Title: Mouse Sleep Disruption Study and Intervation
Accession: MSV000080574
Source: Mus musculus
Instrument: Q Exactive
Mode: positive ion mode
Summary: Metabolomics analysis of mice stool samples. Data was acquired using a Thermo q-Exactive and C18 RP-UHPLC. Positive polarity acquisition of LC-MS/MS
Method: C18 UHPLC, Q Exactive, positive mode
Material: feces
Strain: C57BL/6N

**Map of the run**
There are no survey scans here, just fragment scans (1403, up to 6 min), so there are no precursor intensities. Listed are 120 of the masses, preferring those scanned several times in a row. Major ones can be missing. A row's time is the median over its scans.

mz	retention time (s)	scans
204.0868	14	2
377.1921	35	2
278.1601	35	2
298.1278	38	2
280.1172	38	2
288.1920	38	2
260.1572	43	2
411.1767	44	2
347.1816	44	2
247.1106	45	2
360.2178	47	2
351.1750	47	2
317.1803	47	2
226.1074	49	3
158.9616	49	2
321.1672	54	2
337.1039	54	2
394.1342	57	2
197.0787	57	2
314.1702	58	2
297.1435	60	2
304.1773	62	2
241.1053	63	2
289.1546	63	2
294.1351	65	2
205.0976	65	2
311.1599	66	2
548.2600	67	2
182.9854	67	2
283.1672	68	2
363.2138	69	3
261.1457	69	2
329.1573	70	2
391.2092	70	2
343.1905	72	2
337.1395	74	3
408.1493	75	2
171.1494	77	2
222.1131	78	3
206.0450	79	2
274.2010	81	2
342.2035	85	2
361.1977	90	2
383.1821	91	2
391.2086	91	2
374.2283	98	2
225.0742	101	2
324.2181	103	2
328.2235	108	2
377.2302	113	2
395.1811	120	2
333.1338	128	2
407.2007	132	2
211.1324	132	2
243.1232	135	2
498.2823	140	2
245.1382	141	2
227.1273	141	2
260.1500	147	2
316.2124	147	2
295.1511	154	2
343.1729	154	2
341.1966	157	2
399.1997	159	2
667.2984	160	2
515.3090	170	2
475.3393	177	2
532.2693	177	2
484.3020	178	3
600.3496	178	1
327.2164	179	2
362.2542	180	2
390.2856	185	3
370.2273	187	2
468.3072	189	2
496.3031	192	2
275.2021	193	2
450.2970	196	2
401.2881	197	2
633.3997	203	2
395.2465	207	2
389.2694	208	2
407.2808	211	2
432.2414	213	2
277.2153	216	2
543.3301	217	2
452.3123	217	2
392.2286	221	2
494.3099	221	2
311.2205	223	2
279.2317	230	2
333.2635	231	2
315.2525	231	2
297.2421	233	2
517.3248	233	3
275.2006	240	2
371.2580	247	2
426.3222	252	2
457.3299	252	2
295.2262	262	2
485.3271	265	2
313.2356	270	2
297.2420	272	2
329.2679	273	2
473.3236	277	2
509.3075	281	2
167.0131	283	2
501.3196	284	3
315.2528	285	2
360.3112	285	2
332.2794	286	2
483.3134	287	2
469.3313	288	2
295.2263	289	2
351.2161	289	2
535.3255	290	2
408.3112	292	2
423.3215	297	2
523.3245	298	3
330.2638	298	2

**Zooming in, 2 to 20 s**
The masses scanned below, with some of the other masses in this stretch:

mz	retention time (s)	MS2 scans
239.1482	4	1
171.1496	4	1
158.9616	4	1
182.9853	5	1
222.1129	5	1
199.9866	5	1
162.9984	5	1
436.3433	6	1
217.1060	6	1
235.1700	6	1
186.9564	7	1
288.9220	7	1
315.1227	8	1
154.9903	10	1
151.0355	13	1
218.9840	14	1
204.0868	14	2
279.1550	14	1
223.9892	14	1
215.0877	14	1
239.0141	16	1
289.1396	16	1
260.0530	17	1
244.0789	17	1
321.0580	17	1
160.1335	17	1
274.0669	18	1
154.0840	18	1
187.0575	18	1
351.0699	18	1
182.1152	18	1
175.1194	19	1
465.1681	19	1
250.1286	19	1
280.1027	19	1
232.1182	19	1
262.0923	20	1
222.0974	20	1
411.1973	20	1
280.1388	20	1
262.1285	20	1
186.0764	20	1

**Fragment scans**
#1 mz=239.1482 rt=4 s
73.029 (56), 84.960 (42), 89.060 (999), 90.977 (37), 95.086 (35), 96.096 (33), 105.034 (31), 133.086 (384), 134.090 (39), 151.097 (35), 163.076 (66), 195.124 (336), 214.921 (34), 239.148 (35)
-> [M+H]+ of C10H22O6, probably pentaethylene glycol, OCCOCCOCCOCCOCCO. Confidence 0.85.
Peak assignments: 239.148 C10H23O6+ precursor; 195.124 C8H19O5+; 89.060 C4H9O2+; 73.029 C3H5O2+
Chance of each structure for C10H22O6 [M+H]+: pentaethylene glycol, OCCOCCOCCOCCOCCO: 0.85; something else: 0.15

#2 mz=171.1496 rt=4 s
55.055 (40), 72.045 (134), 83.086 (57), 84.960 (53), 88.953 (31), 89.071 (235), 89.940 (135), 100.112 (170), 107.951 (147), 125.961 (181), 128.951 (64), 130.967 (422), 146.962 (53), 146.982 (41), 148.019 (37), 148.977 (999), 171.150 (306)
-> Ion formula probably C9H19N2O+. Much of the strong signal is not assigned to this ion.

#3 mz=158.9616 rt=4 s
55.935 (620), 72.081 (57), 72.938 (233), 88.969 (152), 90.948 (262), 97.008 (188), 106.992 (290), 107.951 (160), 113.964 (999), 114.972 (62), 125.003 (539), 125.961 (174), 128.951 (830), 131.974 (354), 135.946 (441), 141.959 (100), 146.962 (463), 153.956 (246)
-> Likely salt cluster ion. Confidence 0.80.

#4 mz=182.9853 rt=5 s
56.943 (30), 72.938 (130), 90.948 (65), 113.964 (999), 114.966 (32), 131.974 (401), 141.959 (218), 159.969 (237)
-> Likely inorganic or metal-containing ion. Confidence 0.80.

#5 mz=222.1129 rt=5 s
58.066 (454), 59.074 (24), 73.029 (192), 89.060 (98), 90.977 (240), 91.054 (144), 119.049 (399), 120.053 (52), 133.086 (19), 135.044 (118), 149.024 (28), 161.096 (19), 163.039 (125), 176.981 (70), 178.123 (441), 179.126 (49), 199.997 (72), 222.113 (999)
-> Ion formula probably C12H16NO3+. Confidence 0.61.
Peak assignments: 222.113 C12H16NO3+ precursor; 178.123 C11H16NO+; 163.039 C9H7O3+; 161.096 C11H13O+; 149.024 C8H5O3+; 135.044 C8H7O2+; 119.049 C8H7O+; 91.054 C7H7+; 73.029 C3H5O2+; 58.066 C3H8N+

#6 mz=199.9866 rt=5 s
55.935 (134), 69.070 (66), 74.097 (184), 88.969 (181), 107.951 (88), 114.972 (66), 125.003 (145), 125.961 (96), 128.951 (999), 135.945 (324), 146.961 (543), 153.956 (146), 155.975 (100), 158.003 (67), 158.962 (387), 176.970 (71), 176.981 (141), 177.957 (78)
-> Likely inorganic or metal-containing ion. Confidence 0.80.

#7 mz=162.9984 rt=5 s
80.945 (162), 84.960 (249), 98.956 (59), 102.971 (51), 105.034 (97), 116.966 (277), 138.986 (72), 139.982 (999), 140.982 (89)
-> Likely inorganic or metal-containing ion. Confidence 0.80.

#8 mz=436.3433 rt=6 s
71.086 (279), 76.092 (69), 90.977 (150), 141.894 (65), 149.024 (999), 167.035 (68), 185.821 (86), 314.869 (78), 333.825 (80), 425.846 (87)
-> [M+NH4]+ of C26H42O4; probably Diisononyl phthalate, CC(C)CCCCCCOC(=O)c1ccccc1C(=O)OCCCCCCC(C)C or a near isomer. A better scan would help confirm this. Confidence 0.75.
Peak assignments: 167.035 C8H7O4+; 149.024 C8H5O3+; 71.086 C5H11+

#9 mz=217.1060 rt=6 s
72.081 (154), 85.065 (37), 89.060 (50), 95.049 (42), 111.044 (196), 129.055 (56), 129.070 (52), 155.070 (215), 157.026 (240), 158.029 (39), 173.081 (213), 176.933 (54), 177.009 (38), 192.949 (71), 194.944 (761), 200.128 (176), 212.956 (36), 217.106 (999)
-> Ion formula probably C10H17O5+. The call may need more than this one scan.

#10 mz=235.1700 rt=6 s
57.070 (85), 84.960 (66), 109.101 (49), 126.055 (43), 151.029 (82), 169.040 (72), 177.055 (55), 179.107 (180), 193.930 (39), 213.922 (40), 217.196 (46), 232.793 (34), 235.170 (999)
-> [M+H]+ of C15H22O2, probably 3,5-Ditert-butyl-4-hydroxybenzaldehyde, CC(C)(C)c1cc(C=O)cc(C(C)(C)C)c1O.

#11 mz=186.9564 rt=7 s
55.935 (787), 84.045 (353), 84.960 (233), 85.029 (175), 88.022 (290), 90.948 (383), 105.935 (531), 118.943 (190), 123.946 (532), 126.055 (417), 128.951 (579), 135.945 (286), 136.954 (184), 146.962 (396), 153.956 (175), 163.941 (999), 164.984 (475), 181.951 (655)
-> Likely inorganic or metal-containing ion. Confidence 0.80.

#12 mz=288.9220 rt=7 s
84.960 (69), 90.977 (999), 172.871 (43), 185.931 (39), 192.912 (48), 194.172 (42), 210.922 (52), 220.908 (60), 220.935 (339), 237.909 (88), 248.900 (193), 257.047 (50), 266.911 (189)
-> Likely inorganic or metal-containing ion. Confidence 0.80.

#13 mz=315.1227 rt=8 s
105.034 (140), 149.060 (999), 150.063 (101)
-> [M+H]+ of C18H18O5, probably Diethylene glycol dibenzoate, O=C(OCCOCCOC(=O)c1ccccc1)c1ccccc1. Confidence 0.84.
Peak assignments: 149.060 C9H9O2+; 105.034 C7H5O+ benzoyl
Chance of each structure for C18H18O5 [M+H]+: Diethylene glycol dibenzoate, O=C(OCCOCCOC(=O)c1ccccc1)c1ccccc1: 0.84; something else: 0.16

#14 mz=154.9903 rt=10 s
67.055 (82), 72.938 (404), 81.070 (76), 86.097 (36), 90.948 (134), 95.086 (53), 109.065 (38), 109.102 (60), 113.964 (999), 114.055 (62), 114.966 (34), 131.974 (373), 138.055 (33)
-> Likely inorganic or metal-containing ion. Confidence 0.80.

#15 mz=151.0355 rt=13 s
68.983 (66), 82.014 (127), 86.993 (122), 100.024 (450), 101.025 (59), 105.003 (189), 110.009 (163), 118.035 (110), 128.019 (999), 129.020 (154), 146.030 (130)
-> Likely magnesium adduct ion: MgC5H7N2O2+. Confidence 0.79.

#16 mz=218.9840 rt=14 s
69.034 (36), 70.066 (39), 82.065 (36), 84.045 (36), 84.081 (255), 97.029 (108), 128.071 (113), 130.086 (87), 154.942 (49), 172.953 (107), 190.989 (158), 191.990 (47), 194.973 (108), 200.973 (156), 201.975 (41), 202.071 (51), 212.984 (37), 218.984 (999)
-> Ion formula probably C7H4N2NaO3S+. The call may need more than this one scan.

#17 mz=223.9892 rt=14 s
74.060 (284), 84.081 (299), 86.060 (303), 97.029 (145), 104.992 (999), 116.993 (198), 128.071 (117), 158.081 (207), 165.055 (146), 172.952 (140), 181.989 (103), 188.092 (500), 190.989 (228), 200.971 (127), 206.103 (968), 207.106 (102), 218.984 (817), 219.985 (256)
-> Unassigned.

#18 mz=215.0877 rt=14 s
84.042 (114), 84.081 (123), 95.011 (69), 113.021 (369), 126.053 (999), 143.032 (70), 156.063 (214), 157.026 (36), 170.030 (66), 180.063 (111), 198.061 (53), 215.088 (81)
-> No confident match or formula.

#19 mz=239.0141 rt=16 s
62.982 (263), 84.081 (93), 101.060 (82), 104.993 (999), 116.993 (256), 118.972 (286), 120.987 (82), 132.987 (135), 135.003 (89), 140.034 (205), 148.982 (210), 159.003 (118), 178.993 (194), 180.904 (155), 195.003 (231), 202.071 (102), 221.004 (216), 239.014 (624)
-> Losses from the precursor: H2O to 221.004, C2H4O2 to 178.993, C6H8O6 to 62.982. Small ions: 140.034 C6H6NO3+.

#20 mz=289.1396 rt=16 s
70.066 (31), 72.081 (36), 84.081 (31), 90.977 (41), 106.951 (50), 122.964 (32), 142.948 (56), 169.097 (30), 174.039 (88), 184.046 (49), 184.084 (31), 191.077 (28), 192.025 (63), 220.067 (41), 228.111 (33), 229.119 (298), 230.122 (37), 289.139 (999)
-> C12H21N2O6+; most likely C12H20N2O6 as [M+H]+. No structure assigned. A better scan would help confirm this. Confidence 0.73.
Peak assignments: 289.139 C12H21N2O6+ precursor; 229.119 C10H17N2O4+; 228.111 C10H16N2O4+•; 184.084 C8H12N2O3+•; 174.039 C6H8NO5+; 169.097 C8H13N2O2+; 84.081 C5H10N+; 72.081 C4H10N+; 70.066 C4H8N+

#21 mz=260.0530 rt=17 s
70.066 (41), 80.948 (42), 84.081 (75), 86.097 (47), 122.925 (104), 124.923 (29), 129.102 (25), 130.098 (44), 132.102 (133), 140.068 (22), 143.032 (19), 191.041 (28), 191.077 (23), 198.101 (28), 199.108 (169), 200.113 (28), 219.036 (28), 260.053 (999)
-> Composition C8H15KNO6+; not identified further. This ion alone may not settle the call.

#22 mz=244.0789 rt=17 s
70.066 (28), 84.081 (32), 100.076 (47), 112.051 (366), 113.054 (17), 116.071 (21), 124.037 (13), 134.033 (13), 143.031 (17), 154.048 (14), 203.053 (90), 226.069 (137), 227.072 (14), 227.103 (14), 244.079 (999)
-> Tentatively N-acetylglucosamine, CC(=O)NC1C(O)OC(CO)C(O)C1O or a related isomer (C8H15NO6, [M+Na]+). Confidence 0.54.
Peak assignments: 244.079 C8H15NNaO6+ precursor; 226.069 C8H13NNaO5+; 203.053 C6H12NaO6+; 143.031 C4H8NaO4+; 116.071 C5H10NO2+; 100.076 C5H10NO+; 84.081 C5H10N+; 70.066 C4H8N+
Chance of each structure for C8H15NO6 [M+Na]+: N-acetylglucosamine, CC(=O)NC1C(O)OC(CO)C(O)C1O: 0.36; N-Acetyl-D-Mannosamine, CC(=O)NC(C=O)C(O)C(O)C(O)CO: 0.12; something else: 0.52

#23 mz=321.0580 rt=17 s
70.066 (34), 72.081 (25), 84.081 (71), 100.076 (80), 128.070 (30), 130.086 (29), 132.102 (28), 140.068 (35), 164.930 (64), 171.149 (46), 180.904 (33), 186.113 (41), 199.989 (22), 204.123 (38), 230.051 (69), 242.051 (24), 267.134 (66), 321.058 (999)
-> Small ions: 84.081 C5H10N+, 72.081 C4H10N+, 70.066 C4H8N+.

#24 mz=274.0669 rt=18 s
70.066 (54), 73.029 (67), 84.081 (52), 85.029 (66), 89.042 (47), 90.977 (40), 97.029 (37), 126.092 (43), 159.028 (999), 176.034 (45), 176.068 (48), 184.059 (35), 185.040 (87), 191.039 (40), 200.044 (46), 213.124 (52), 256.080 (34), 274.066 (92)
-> Candidate ion formulas, none certain: C9H12N3O7+ 0.63. Top candidate: [M+H]+ of C9H11N3O7. Assuming C9H12N3O7+: assigned product ions: 185.040 C3H9N2O7+, 159.028 C6H7O5+, 126.092 C7H12NO+, 85.029 C4H5O2+, 84.081 C5H10N+, 73.029 C3H5O2+, 70.066 C4H8N+.

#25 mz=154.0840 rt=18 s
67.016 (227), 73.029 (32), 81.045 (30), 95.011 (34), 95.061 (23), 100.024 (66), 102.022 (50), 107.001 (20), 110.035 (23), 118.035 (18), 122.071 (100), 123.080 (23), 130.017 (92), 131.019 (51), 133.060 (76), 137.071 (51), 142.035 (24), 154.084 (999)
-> Ion formula probably C6H13NNaO2+.

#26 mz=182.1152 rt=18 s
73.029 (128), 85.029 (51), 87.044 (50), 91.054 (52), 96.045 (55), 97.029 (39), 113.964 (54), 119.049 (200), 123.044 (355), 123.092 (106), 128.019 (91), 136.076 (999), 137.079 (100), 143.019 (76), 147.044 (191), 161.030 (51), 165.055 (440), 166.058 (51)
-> Ion formula probably C8H17NNaO2+. Much of the strong signal is not assigned to this ion.

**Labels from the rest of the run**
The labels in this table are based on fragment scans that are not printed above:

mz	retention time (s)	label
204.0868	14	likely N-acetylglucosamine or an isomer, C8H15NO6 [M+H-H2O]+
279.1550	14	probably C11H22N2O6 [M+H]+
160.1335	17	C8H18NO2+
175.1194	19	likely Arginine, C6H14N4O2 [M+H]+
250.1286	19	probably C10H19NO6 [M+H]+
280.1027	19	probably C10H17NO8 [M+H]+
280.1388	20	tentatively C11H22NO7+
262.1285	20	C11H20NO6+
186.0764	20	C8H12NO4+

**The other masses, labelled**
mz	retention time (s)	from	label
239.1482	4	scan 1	likely pentaethylene glycol, C10H22O6 [M+H]+, usually a lab contaminant
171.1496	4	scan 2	tentatively C9H19N2O+ (the spectrum may be mixed)
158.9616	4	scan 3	probably a salt cluster ion
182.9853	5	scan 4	probably an inorganic or metal-containing ion
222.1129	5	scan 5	tentatively C12H16NO3+
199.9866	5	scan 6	probably an inorganic or metal-containing ion
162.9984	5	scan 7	probably an inorganic or metal-containing ion
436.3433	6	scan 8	likely Diisononyl phthalate or an isomer, C26H42O4 [M+NH4]+, usually a lab contaminant
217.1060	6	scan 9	tentatively C10H17O5+
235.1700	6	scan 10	likely 3,5-Ditert-butyl-4-hydroxybenzaldehyde, C15H22O2 [M+H]+, usually a lab contaminant
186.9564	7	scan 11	probably an inorganic or metal-containing ion
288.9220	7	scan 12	probably an inorganic or metal-containing ion
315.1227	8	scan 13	likely Diethylene glycol dibenzoate, C18H18O5 [M+H]+, usually a lab contaminant
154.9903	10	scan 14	probably an inorganic or metal-containing ion
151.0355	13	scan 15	probably a magnesium adduct ion
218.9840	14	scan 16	tentatively C7H4N2NaO3S+
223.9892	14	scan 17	unknown
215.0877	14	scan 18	unknown
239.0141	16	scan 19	unknown
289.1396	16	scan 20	probably C12H20N2O6 [M+H]+
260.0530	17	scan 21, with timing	probably [M+K]+ of the molecule that gives 244.0789 (tentatively N-acetylglucosamine or an isomer)
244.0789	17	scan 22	tentatively N-acetylglucosamine or an isomer, C8H15NO6 [M+Na]+
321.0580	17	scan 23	unknown
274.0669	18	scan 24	unknown
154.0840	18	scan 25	tentatively C6H13NNaO2+
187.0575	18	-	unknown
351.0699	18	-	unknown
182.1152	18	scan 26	tentatively C8H17NNaO2+ (the spectrum may be mixed)
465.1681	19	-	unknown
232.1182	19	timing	probably [M+H-H2O]+ of the molecule that gives 250.1286 (C10H19NO6)
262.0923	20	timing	probably [M+H-H2O]+ of the molecule that gives 280.1027 (C10H17NO8)
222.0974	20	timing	probably [M+H]+ of the molecule that gives 244.0789 (tentatively N-acetylglucosamine or an isomer)
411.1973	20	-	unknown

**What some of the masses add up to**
- At 17 s, 3 masses probably come from one molecule, tentatively N-acetylglucosamine or an isomer (C8H15NO6): 244.0789 [M+Na]+, 222.0974 [M+H]+ and 260.0530 [M+K]+.
- At 19 s, 2 masses probably come from one molecule, C10H19NO6: 250.1286 [M+H]+ and 232.1182 [M+H-H2O]+.
- At 19 s, 2 masses probably come from one molecule, C10H17NO8: 280.1027 [M+H]+ and 262.0923 [M+H-H2O]+.